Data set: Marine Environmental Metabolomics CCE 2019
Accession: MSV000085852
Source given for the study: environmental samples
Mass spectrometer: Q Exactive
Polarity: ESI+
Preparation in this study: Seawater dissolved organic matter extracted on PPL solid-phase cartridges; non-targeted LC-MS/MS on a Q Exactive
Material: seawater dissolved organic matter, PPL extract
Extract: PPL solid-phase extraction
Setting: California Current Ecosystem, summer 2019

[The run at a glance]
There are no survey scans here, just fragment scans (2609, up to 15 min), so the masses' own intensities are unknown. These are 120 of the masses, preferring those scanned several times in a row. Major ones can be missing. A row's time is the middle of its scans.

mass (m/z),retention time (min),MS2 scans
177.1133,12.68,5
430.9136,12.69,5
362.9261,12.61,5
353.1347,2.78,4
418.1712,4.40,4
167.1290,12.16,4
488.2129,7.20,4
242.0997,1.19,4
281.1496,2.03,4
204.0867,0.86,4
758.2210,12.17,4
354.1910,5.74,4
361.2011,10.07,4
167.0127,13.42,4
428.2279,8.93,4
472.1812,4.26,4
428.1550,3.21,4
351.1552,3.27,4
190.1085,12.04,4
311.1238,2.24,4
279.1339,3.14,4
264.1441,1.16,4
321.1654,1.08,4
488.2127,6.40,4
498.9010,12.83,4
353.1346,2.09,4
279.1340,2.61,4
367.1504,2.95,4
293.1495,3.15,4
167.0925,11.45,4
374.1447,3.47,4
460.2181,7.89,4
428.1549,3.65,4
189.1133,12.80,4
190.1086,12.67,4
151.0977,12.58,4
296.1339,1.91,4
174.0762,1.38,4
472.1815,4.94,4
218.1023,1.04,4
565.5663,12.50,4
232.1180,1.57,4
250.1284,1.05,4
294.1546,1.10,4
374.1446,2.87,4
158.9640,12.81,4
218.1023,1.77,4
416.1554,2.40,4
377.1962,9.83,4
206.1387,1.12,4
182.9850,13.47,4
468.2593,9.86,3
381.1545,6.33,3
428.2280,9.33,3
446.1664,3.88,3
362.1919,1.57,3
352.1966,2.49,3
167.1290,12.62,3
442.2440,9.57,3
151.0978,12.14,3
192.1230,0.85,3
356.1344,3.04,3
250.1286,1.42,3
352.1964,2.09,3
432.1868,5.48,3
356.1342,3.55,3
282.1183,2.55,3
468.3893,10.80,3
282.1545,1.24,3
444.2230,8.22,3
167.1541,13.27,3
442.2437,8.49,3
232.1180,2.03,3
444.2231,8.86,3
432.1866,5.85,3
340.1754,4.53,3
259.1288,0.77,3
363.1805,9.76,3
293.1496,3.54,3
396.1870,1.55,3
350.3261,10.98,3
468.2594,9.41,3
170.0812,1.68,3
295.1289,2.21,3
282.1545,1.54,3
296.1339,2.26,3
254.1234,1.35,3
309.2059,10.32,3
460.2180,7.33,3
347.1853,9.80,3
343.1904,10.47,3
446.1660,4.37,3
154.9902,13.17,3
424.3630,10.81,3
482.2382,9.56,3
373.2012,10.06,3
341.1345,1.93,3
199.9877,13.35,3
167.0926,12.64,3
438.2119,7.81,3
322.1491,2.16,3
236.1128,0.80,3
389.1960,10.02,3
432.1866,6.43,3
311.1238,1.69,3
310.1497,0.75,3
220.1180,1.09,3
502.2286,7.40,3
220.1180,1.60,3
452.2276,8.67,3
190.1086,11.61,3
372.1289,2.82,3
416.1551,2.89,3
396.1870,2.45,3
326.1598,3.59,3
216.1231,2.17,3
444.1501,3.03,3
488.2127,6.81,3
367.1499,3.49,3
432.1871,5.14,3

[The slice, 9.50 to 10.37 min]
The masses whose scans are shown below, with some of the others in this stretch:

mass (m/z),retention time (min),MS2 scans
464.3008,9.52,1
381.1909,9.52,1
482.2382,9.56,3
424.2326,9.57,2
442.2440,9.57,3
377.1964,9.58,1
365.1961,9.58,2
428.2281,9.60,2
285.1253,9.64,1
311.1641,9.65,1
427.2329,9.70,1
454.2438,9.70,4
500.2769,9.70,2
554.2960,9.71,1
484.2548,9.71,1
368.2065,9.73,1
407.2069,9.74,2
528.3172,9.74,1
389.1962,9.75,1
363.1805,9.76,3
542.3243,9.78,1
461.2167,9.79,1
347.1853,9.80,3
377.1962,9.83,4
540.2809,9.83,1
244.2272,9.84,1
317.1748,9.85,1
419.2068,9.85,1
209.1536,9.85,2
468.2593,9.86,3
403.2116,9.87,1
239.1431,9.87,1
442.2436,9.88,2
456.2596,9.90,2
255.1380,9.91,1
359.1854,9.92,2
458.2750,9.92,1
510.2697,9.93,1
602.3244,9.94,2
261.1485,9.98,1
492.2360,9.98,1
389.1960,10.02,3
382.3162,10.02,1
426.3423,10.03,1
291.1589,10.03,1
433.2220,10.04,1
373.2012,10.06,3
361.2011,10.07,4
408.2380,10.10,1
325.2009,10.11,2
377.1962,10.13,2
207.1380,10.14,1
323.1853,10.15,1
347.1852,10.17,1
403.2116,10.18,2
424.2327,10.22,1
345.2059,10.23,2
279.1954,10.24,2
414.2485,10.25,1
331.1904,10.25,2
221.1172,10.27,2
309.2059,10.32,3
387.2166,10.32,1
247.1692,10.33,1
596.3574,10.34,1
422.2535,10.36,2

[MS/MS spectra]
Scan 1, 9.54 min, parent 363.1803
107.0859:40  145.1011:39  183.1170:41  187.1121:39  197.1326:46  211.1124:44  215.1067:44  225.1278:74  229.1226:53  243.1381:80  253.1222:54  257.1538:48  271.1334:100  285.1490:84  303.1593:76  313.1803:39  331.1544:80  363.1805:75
Ion formula C20H27O6+; adduct and structure open. (p = 1.00).
Annotated peaks:
107.0859: C8H11+
145.1011: C11H13+
183.1170: C14H15+
187.1121: C13H15O+
197.1326: C15H17+
211.1124: C15H15O+
215.1067: C14H15O2+
225.1278: C16H17O+
229.1226: C15H17O2+
243.1381: C16H19O2+
253.1222: C17H17O2+
257.1538: C17H21O2+
271.1334: C17H19O3+ (C3H8O3 lost)
285.1490: C18H21O3+ (C2H6O3 lost)
303.1593: C18H23O4+ (C2H4O2 lost)
331.1544: C19H23O5+ (CH4O lost)
363.1805: C20H27O6+ (precursor)

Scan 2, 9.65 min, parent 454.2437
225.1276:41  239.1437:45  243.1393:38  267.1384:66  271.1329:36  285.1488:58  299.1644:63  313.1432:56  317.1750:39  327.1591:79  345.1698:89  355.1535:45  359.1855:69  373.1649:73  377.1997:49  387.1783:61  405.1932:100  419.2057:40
Likely formula C23H32O8 ([M+NH4]+, ion C23H36NO8+). (p = 0.99).
Annotated peaks:
225.1276: C16H17O+
239.1437: C17H19O+
243.1393: C16H19O2+
317.1750: C19H25O4+
327.1591: C20H23O4+
345.1698: C20H25O5+
355.1535: C21H23O5+
359.1855: C21H27O5+
373.1649: C21H25O6+
405.1932: C22H29O7+

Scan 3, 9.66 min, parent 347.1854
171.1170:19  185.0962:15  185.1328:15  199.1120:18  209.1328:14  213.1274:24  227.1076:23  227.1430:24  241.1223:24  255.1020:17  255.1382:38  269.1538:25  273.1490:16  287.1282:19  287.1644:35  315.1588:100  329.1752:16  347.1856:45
Ion formula C20H27O5+; adduct and structure open. (p = 1.00).
Annotated peaks:
171.1170: C13H15+
185.0962: C13H13O+
185.1328: C14H17+
199.1120: C14H15O+
209.1328: C16H17+
213.1274: C15H17O+
227.1076: C15H15O2+
227.1430: C16H19O+
241.1223: C16H17O2+
255.1382: C17H19O2+ (C3H8O3 lost)
269.1538: C18H21O2+ (C2H6O3 lost)
273.1490: C17H21O3+ (C3H6O2 lost)
287.1282: C17H19O4+ (C3H8O lost)
287.1644: C18H23O3+ (C2H4O2 lost)
315.1588: C19H23O4+ (CH4O lost)
329.1752: C20H25O4+ (H2O lost)
347.1856: C20H27O5+ (precursor)

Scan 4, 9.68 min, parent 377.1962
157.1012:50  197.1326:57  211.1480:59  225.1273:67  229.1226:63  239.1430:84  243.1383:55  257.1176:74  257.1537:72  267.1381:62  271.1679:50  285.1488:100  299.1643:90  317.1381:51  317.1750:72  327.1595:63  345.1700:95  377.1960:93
Ion formula C21H29O6+; adduct and structure open. (p = 1.00).
Annotated peaks:
157.1012: C12H13+
197.1326: C15H17+
211.1480: C16H19+
225.1273: C16H17O+
229.1226: C15H17O2+
239.1430: C17H19O+
243.1383: C16H19O2+
257.1176: C16H17O3+
257.1537: C17H21O2+
267.1381: C18H19O2+
285.1488: C18H21O3+ (C3H8O3 lost)
299.1643: C19H23O3+ (C2H6O3 lost)
317.1381: C18H21O5+ (C3H8O lost)
317.1750: C19H25O4+ (C2H4O2 lost)
327.1595: C20H23O4+
345.1700: C20H25O5+ (CH4O lost)
377.1960: C21H29O6+ (precursor)

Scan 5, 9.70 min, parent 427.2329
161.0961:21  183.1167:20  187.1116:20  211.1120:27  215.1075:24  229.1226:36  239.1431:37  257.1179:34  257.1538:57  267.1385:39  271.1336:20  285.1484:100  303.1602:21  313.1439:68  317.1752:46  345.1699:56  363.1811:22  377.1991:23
Best ion formula, uncertain: C22H35O8+. (p = 0.75).
Annotated peaks:
161.0961: C11H13O+
183.1167: C14H15+
187.1116: C13H15O+
211.1120: C15H15O+
215.1075: C14H15O2+
229.1226: C15H17O2+
313.1439: C19H21O4+
317.1752: C19H25O4+
345.1699: C20H25O5+
363.1811: C20H27O6+

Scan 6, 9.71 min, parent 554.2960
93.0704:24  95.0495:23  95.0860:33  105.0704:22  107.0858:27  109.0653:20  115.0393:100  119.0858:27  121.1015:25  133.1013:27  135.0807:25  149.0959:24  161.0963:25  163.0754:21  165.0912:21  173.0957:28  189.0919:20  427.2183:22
Best ion formula, uncertain: C28H44NO10+. (p = 0.74).
Annotated peaks:
93.0704: C7H9+
95.0495: C6H7O+
95.0860: C7H11+
105.0704: C8H9+
107.0858: C8H11+
109.0653: C7H9O+
115.0393: C5H7O3+
119.0858: C9H11+
121.1015: C9H13+
133.1013: C10H13+
135.0807: C9H11O+
149.0959: C10H13O+
161.0963: C11H13O+
163.0754: C10H11O2+
165.0912: C10H13O2+
173.0957: C12H13O+
189.0919: C12H13O2+

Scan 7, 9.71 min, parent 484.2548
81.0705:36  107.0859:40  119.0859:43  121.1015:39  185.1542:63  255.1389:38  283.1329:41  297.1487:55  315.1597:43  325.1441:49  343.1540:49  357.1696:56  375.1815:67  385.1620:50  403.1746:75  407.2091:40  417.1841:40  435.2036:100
Likely formula C24H34O9 ([M+NH4]+, ion C24H38NO9+). (p = 0.97).
Annotated peaks:
81.0705: C6H9+
107.0859: C8H11+
119.0859: C9H11+
121.1015: C9H13+
185.1542: C11H21O2+
255.1389: C17H19O2+
357.1696: C21H25O5+
375.1815: C21H27O6+
403.1746: C22H27O7+
407.2091: C22H31O7+ (C2H7NO2 lost)
435.2036: C23H31O8+

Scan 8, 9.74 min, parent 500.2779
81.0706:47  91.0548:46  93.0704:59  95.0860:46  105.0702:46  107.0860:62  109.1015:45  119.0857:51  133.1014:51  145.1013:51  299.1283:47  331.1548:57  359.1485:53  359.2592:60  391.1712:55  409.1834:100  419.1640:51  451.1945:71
lysophosphatidylethanolamine; LPE 20:5; C25H42NO7P; [M+H]+.
Annotated peaks:
81.0706: C6H9+
91.0548: C7H7+
93.0704: C7H9+
95.0860: C7H11+
105.0702: C8H9+
107.0860: C8H11+
109.1015: C8H13+
119.0857: C9H11+
133.1014: C10H13+
145.1013: C11H13+
299.1283: C14H22NO4P+•
331.1548: C15H26NO5P+•
359.2592: C23H35O3+

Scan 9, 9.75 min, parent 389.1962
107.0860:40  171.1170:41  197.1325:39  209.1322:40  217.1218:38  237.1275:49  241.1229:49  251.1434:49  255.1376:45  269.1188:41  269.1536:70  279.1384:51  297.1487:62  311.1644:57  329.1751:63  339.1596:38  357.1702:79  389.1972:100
Ion formula C22H29O6+; adduct and structure open. (p = 1.00).
Annotated peaks:
107.0860: C8H11+
171.1170: C13H15+
197.1325: C15H17+
209.1322: C16H17+
237.1275: C17H17O+
241.1229: C16H17O2+
251.1434: C18H19O+
269.1188: C17H17O3+
269.1536: C18H21O2+
279.1384: C19H19O2+
297.1487: C19H21O3+ (C3H8O3 lost)
311.1644: C20H23O3+ (C2H6O3 lost)
329.1751: C20H25O4+ (C2H4O2 lost)
339.1596: C21H23O4+
357.1702: C21H25O5+ (CH4O lost)
389.1972: C22H29O6+ (precursor)

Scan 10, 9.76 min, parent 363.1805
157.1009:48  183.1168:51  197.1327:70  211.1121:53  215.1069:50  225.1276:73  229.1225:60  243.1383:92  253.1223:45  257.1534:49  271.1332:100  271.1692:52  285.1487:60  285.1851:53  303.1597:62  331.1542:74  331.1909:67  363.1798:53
Ion formula C20H27O6+; adduct and structure open. (p = 1.00).
Annotated peaks:
157.1009: C12H13+
183.1168: C14H15+
197.1327: C15H17+
211.1121: C15H15O+
215.1069: C14H15O2+
225.1276: C16H17O+
229.1225: C15H17O2+
243.1383: C16H19O2+
253.1223: C17H17O2+
257.1534: C17H21O2+
271.1332: C17H19O3+ (C3H8O3 lost)
271.1692: C18H23O2+ (C2H4O4 lost)
285.1487: C18H21O3+ (C2H6O3 lost)
285.1851: C19H25O2+ (CH2O4 lost)
303.1597: C18H23O4+ (C2H4O2 lost)
331.1542: C19H23O5+ (CH4O lost)
363.1798: C20H27O6+ (precursor)

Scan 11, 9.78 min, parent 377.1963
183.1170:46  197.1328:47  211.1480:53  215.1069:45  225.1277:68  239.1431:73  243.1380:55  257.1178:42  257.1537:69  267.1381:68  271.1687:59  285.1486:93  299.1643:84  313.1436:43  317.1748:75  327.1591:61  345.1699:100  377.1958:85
Ion formula C21H29O6+; adduct and structure open. (p = 1.00).
Annotated peaks:
183.1170: C14H15+
197.1328: C15H17+
211.1480: C16H19+
215.1069: C14H15O2+
225.1277: C16H17O+
239.1431: C17H19O+
243.1380: C16H19O2+
257.1178: C16H17O3+
257.1537: C17H21O2+
267.1381: C18H19O2+
285.1486: C18H21O3+ (C3H8O3 lost)
299.1643: C19H23O3+ (C2H6O3 lost)
313.1436: C19H21O4+
317.1748: C19H25O4+ (C2H4O2 lost)
327.1591: C20H23O4+
345.1699: C20H25O5+ (CH4O lost)
377.1958: C21H29O6+ (precursor)

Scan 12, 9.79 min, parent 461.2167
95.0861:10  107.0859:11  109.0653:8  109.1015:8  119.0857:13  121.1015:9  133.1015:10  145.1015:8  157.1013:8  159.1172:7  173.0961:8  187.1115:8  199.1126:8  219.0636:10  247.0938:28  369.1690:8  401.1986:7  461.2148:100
Fragments with one fitting formula: 159.1172 C12H15+, 157.1013 C12H13+, 145.1015 C11H13+, 133.1015 C10H13+, 121.1015 C9H13+, 119.0857 C9H11+, 109.1015 C8H13+, 109.0653 C7H9O+, 107.0859 C8H11+, 95.0861 C7H11+. No confident formula. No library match.

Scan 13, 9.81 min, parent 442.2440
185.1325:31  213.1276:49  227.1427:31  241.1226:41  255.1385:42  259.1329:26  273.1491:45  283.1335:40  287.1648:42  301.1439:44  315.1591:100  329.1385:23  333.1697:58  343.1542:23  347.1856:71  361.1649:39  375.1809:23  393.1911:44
Likely formula C22H32O8 ([M+NH4]+, ion C22H36NO8+). (p = 0.97).
Annotated peaks:
185.1325: C14H17+
213.1276: C15H17O+
227.1427: C16H19O+
241.1226: C16H17O2+
315.1591: C19H23O4+
329.1385: C19H21O5+
333.1697: C19H25O5+
343.1542: C20H23O5+
347.1856: C20H27O5+
361.1649: C20H25O6+
375.1809: C21H27O6+
393.1911: C21H29O7+

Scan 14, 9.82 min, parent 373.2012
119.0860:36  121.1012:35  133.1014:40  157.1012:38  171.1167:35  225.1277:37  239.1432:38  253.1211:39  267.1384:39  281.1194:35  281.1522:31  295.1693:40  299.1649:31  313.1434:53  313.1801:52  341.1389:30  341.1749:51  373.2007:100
Ion formula C22H29O5+; adduct and structure open. (p = 1.00).
Annotated peaks:
119.0860: C9H11+
121.1012: C9H13+
133.1014: C10H13+
157.1012: C12H13+
171.1167: C13H15+
225.1277: C16H17O+
239.1432: C17H19O+
267.1384: C18H19O2+
295.1693: C20H23O2+ (C2H6O3 lost)
299.1649: C19H23O3+ (C3H6O2 lost)
313.1434: C19H21O4+ (C3H8O lost)
313.1801: C20H25O3+ (C2H4O2 lost)
341.1749: C21H25O4+ (CH4O lost)
373.2007: C22H29O5+ (precursor)

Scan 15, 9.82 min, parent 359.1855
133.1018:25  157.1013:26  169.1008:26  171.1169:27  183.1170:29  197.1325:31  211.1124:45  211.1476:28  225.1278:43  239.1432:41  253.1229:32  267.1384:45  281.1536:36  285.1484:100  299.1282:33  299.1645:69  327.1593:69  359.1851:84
Ion formula C21H27O5+; adduct and structure open. (p = 1.00).
Annotated peaks:
133.1018: C10H13+
157.1013: C12H13+
169.1008: C13H13+
171.1169: C13H15+
183.1170: C14H15+
197.1325: C15H17+
211.1124: C15H15O+
225.1278: C16H17O+
239.1432: C17H19O+
253.1229: C17H17O2+
267.1384: C18H19O2+ (C3H8O3 lost)
281.1536: C19H21O2+ (C2H6O3 lost)
285.1484: C18H21O3+ (C3H6O2 lost)
299.1282: C18H19O4+ (C3H8O lost)
299.1645: C19H23O3+ (C2H4O2 lost)
327.1593: C20H23O4+ (CH4O lost)
359.1851: C21H27O5+ (precursor)

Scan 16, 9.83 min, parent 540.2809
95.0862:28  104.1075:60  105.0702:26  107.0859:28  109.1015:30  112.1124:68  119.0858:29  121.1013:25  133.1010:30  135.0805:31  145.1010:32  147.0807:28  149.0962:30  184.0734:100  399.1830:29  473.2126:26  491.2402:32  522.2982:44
Fragments with one fitting formula: 149.0962 C10H13O+, 145.1010 C11H13+, 135.0805 C9H11O+, 133.1010 C10H13+, 121.1013 C9H13+, 119.0858 C9H11+, 112.1124 C7H14N+, 109.1015 C8H13+, 107.0859 C8H11+, 105.0702 C8H9+, 104.1075 C5H14NO+, 95.0862 C7H11+. No confident formula. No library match.

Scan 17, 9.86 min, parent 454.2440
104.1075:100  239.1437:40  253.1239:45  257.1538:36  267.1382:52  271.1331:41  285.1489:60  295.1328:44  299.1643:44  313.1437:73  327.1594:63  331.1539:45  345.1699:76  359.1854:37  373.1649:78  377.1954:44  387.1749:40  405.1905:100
Ion formula C23H36NO8+; adduct and structure open. (p = 1.00).
Annotated peaks:
239.1437: C17H19O+
257.1538: C17H21O2+
327.1594: C20H23O4+
345.1699: C20H25O5+
359.1854: C21H27O5+
373.1649: C21H25O6+
377.1954: C21H29O6+ (C2H7NO2 lost)
405.1905: C22H29O7+

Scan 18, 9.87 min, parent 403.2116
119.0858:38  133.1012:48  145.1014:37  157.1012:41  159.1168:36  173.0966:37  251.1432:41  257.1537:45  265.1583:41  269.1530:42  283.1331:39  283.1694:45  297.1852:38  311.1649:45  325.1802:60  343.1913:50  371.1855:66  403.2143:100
Ion formula C23H31O6+; adduct and structure open. (p = 0.98).
Annotated peaks:
119.0858: C9H11+
133.1012: C10H13+
145.1014: C11H13+
157.1012: C12H13+
159.1168: C12H15+
173.0966: C12H13O+
251.1432: C18H19O+
257.1537: C17H21O2+
283.1331: C18H19O3+
283.1694: C19H23O2+
297.1852: C20H25O2+
311.1649: C20H23O3+ (C3H8O3 lost)
325.1802: C21H25O3+ (C2H6O3 lost)
343.1913: C21H27O4+ (C2H4O2 lost)
371.1855: C22H27O5+ (CH4O lost)
403.2143: C23H31O6+ (precursor)

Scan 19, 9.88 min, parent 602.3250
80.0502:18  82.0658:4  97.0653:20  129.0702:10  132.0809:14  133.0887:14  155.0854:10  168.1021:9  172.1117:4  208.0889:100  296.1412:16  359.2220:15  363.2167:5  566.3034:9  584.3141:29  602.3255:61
Best formula C33H40FN7O3 as [M+H]+; not identified further.
Annotated peaks:
82.0658: C5H8N+
97.0653: C6H9O+
129.0702: C10H9+
132.0809: C9H10N+
155.0854: C12H11+
168.1021: C9H14NO2+
172.1117: C12H14N+
208.0889: C10H11FN3O+
359.2220: C15H28FN6O3+
566.3034: C33H37FN7O+ (2 H2O lost)
584.3141: C33H39FN7O2+ (H2O lost)
602.3255: C33H41FN7O3+ (precursor)

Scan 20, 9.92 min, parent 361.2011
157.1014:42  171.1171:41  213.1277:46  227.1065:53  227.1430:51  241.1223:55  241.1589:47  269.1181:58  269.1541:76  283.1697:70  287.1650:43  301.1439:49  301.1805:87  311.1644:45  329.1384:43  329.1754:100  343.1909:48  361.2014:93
Ion formula C21H29O5+; adduct and structure open. (p = 0.99).
Annotated peaks:
157.1014: C12H13+
171.1171: C13H15+
213.1277: C15H17O+
227.1065: C15H15O2+
227.1430: C16H19O+
241.1223: C16H17O2+
241.1589: C17H21O+
269.1541: C18H21O2+ (C3H8O3 lost)
283.1697: C19H23O2+ (C2H6O3 lost)
287.1650: C18H23O3+ (C3H6O2 lost)
301.1439: C18H21O4+ (C3H8O lost)
301.1805: C19H25O3+ (C2H4O2 lost)
311.1644: C20H23O3+
329.1754: C20H25O4+ (CH4O lost)
343.1909: C21H27O4+ (H2O lost)
361.2014: C21H29O5+ (precursor)

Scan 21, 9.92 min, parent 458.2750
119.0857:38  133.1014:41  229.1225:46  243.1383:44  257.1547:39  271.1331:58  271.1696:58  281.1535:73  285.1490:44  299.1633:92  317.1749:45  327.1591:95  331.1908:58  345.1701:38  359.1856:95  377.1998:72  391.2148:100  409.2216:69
Best ion formula, uncertain: C23H40NO8+. (p = 0.57).
Annotated peaks:
119.0857: C9H11+
133.1014: C10H13+
229.1225: C15H17O2+
243.1383: C16H19O2+
327.1591: C20H23O4+
331.1908: C20H27O4+
345.1701: C20H25O5+
359.1856: C21H27O5+
409.2216: C22H33O7+

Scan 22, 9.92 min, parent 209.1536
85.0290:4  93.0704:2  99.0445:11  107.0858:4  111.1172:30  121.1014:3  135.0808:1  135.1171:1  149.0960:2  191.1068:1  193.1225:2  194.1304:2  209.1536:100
Ion formula C13H21O2+; adduct and structure open. (p = 1.00).
Annotated peaks:
85.0290: C4H5O2+
93.0704: C7H9+
99.0445: C5H7O2+
107.0858: C8H11+
111.1172: C8H15+ (C5H6O2 lost)
121.1014: C9H13+ (C4H8O2 lost)
135.0808: C9H11O+ (C4H10O lost)
135.1171: C10H15+ (C3H6O2 lost)
149.0960: C10H13O+ (C3H8O lost)
193.1225: C12H17O2+ (CH4 lost)
209.1536: C13H21O2+ (precursor)

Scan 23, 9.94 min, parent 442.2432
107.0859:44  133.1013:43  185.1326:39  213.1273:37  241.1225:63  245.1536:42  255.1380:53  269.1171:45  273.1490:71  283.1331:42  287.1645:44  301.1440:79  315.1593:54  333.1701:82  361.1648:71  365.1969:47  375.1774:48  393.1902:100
Likely formula C22H32O8 ([M+NH4]+, ion C22H36NO8+). (p = 0.96).
Annotated peaks:
107.0859: C8H11+
133.1013: C10H13+
185.1326: C14H17+
213.1273: C15H17O+
241.1225: C16H17O2+
245.1536: C16H21O2+
315.1593: C19H23O4+
333.1701: C19H25O5+
361.1648: C20H25O6+
365.1969: C20H29O6+ (C2H7NO2 lost)
393.1902: C21H29O7+

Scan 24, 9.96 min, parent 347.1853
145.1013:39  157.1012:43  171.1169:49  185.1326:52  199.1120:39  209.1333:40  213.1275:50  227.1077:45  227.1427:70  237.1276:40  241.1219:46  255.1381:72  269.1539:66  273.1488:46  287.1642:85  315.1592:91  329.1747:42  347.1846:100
Ion formula C20H27O5+; adduct and structure open. (p = 1.00).
Annotated peaks:
145.1013: C11H13+
157.1012: C12H13+
171.1169: C13H15+
185.1326: C14H17+
199.1120: C14H15O+
209.1333: C16H17+
213.1275: C15H17O+
227.1077: C15H15O2+
227.1427: C16H19O+
237.1276: C17H17O+
241.1219: C16H17O2+
255.1381: C17H19O2+ (C3H8O3 lost)
269.1539: C18H21O2+ (C2H6O3 lost)
273.1488: C17H21O3+ (C3H6O2 lost)
287.1642: C18H23O3+ (C2H4O2 lost)
315.1592: C19H23O4+ (CH4O lost)
329.1747: C20H25O4+ (H2O lost)
347.1846: C20H27O5+ (precursor)

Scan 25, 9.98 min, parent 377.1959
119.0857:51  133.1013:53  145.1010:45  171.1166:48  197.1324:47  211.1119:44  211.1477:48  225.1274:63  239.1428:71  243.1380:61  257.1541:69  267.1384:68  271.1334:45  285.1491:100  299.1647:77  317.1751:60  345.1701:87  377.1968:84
Ion formula C21H29O6+; adduct and structure open. (p = 0.99).
Annotated peaks:
119.0857: C9H11+
133.1013: C10H13+
145.1010: C11H13+
171.1166: C13H15+
197.1324: C15H17+
211.1119: C15H15O+
211.1477: C16H19+
225.1274: C16H17O+
239.1428: C17H19O+
243.1380: C16H19O2+
257.1541: C17H21O2+
267.1384: C18H19O2+
271.1334: C17H19O3+
285.1491: C18H21O3+ (C3H8O3 lost)
299.1647: C19H23O3+ (C2H6O3 lost)
317.1751: C19H25O4+ (C2H4O2 lost)
345.1701: C20H25O5+ (CH4O lost)
377.1968: C21H29O6+ (precursor)

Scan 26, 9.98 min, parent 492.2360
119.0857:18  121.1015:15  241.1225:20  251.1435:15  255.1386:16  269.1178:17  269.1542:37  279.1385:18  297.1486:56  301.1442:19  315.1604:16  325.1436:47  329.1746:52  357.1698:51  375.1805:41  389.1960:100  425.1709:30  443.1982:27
Fragments with one fitting formula: 121.1015 C9H13+, 119.0857 C9H11+. Formula candidates: C22H39NO9P+ 0.26. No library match.

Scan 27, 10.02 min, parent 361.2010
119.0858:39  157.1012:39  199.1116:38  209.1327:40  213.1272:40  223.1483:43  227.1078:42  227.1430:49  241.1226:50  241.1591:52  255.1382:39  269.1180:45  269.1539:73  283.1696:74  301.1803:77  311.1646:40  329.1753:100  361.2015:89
Ion formula C21H29O5+; adduct and structure open. (p = 1.00).
Annotated peaks:
119.0858: C9H11+
157.1012: C12H13+
199.1116: C14H15O+
209.1327: C16H17+
213.1272: C15H17O+
223.1483: C17H19+
227.1078: C15H15O2+
227.1430: C16H19O+
241.1226: C16H17O2+
241.1591: C17H21O+
255.1382: C17H19O2+
269.1539: C18H21O2+ (C3H8O3 lost)
283.1696: C19H23O2+ (C2H6O3 lost)
301.1803: C19H25O3+ (C2H4O2 lost)
311.1646: C20H23O3+
329.1753: C20H25O4+ (CH4O lost)
361.2015: C21H29O5+ (precursor)

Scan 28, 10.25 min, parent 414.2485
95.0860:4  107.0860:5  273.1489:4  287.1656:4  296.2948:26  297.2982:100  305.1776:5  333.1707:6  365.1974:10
Best ion formula, uncertain: C21H36NO7+. This ion alone may not settle the call. Some main peaks are unassigned, so the spectrum may be mixed.

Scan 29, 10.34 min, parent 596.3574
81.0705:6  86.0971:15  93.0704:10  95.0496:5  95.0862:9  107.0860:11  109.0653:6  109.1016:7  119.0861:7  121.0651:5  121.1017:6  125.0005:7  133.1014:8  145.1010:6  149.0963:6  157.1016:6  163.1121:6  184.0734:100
Probably PC 20:1;O2, C28H54NO10P, as [M+H]+. A better scan would help confirm this. (p = 0.71).
Annotated peaks:
81.0705: C6H9+
86.0971: C5H12N+
93.0704: C7H9+
95.0496: C6H7O+
95.0862: C7H11+
107.0860: C8H11+
109.0653: C7H9O+
109.1016: C8H13+
119.0861: C9H11+
121.0651: C8H9O+
121.1017: C9H13+
125.0005: C2H6O4P+
133.1014: C10H13+
145.1010: C11H13+
149.0963: C10H13O+
157.1016: C12H13+
163.1121: C11H15O+
184.0734: C5H15NO4P+

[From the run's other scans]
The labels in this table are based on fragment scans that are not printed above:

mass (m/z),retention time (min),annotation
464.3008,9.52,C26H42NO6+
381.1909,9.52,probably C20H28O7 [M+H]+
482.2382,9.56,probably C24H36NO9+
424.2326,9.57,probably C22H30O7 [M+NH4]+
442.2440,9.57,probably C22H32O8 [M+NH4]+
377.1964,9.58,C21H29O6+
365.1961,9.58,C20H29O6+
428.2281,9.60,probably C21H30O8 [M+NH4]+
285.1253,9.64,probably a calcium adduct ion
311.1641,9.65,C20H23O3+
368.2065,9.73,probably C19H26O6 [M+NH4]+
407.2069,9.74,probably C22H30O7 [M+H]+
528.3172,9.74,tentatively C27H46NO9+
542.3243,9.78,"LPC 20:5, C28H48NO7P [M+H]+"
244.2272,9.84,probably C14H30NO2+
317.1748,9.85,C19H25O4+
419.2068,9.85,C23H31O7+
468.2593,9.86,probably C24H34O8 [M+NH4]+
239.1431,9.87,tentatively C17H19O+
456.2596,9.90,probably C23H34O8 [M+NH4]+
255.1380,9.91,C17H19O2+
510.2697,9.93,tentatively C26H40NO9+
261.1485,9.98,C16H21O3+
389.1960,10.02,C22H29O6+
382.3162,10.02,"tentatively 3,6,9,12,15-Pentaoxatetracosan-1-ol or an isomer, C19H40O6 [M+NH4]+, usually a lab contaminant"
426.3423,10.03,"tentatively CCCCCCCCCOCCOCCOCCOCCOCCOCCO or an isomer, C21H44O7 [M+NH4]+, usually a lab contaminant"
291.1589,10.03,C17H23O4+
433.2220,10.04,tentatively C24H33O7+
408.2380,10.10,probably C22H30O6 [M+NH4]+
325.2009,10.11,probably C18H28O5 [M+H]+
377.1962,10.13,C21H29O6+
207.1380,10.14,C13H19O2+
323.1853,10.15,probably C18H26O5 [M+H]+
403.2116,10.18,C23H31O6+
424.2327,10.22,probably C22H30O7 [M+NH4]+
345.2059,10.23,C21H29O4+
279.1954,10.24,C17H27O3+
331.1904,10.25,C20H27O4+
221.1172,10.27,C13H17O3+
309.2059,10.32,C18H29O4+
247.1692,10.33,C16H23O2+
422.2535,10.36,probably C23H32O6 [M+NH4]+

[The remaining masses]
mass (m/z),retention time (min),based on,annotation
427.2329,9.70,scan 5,tentatively C22H35O8+
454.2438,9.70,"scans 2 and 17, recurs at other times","probably C23H32O8 [M+NH4]+ (perhaps background, or a peak's tail)"
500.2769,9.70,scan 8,"LPE 20:5, C25H42NO7P [M+H]+"
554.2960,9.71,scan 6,tentatively C28H44NO10+
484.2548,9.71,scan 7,probably C24H34O9 [M+NH4]+
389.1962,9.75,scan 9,C22H29O6+
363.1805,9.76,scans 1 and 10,C20H27O6+
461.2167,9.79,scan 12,not assigned
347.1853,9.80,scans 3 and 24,C20H27O5+
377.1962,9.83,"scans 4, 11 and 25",C21H29O6+
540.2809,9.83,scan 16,not assigned
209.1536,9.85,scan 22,C13H21O2+
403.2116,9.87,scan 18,C23H31O6+
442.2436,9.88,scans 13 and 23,probably C22H32O8 [M+NH4]+
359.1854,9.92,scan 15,C21H27O5+
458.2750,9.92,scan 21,tentatively C23H40NO8+
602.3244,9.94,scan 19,probably C33H40FN7O3 [M+H]+
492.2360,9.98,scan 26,not assigned
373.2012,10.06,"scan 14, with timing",probably [M+H-H2O]+ of the molecule that gives 408.2380 (C22H30O6)
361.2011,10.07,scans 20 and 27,C21H29O5+
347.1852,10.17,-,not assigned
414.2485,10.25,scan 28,tentatively C21H36NO7+ (the spectrum may be mixed)
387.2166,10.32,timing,probably [M+H-H2O]+ of the molecule that gives 422.2535 (C23H32O6)
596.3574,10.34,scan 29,"likely PC 20:1;O2, C28H54NO10P [M+H]+"

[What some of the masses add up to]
- At 10.10 min, 2 masses probably come from one molecule, C22H30O6: 408.2380 [M+NH4]+ and 373.2012 [M+H-H2O]+.
- At 10.36 min, 2 masses probably come from one molecule, C23H32O6: 422.2535 [M+NH4]+ and 387.2166 [M+H-H2O]+.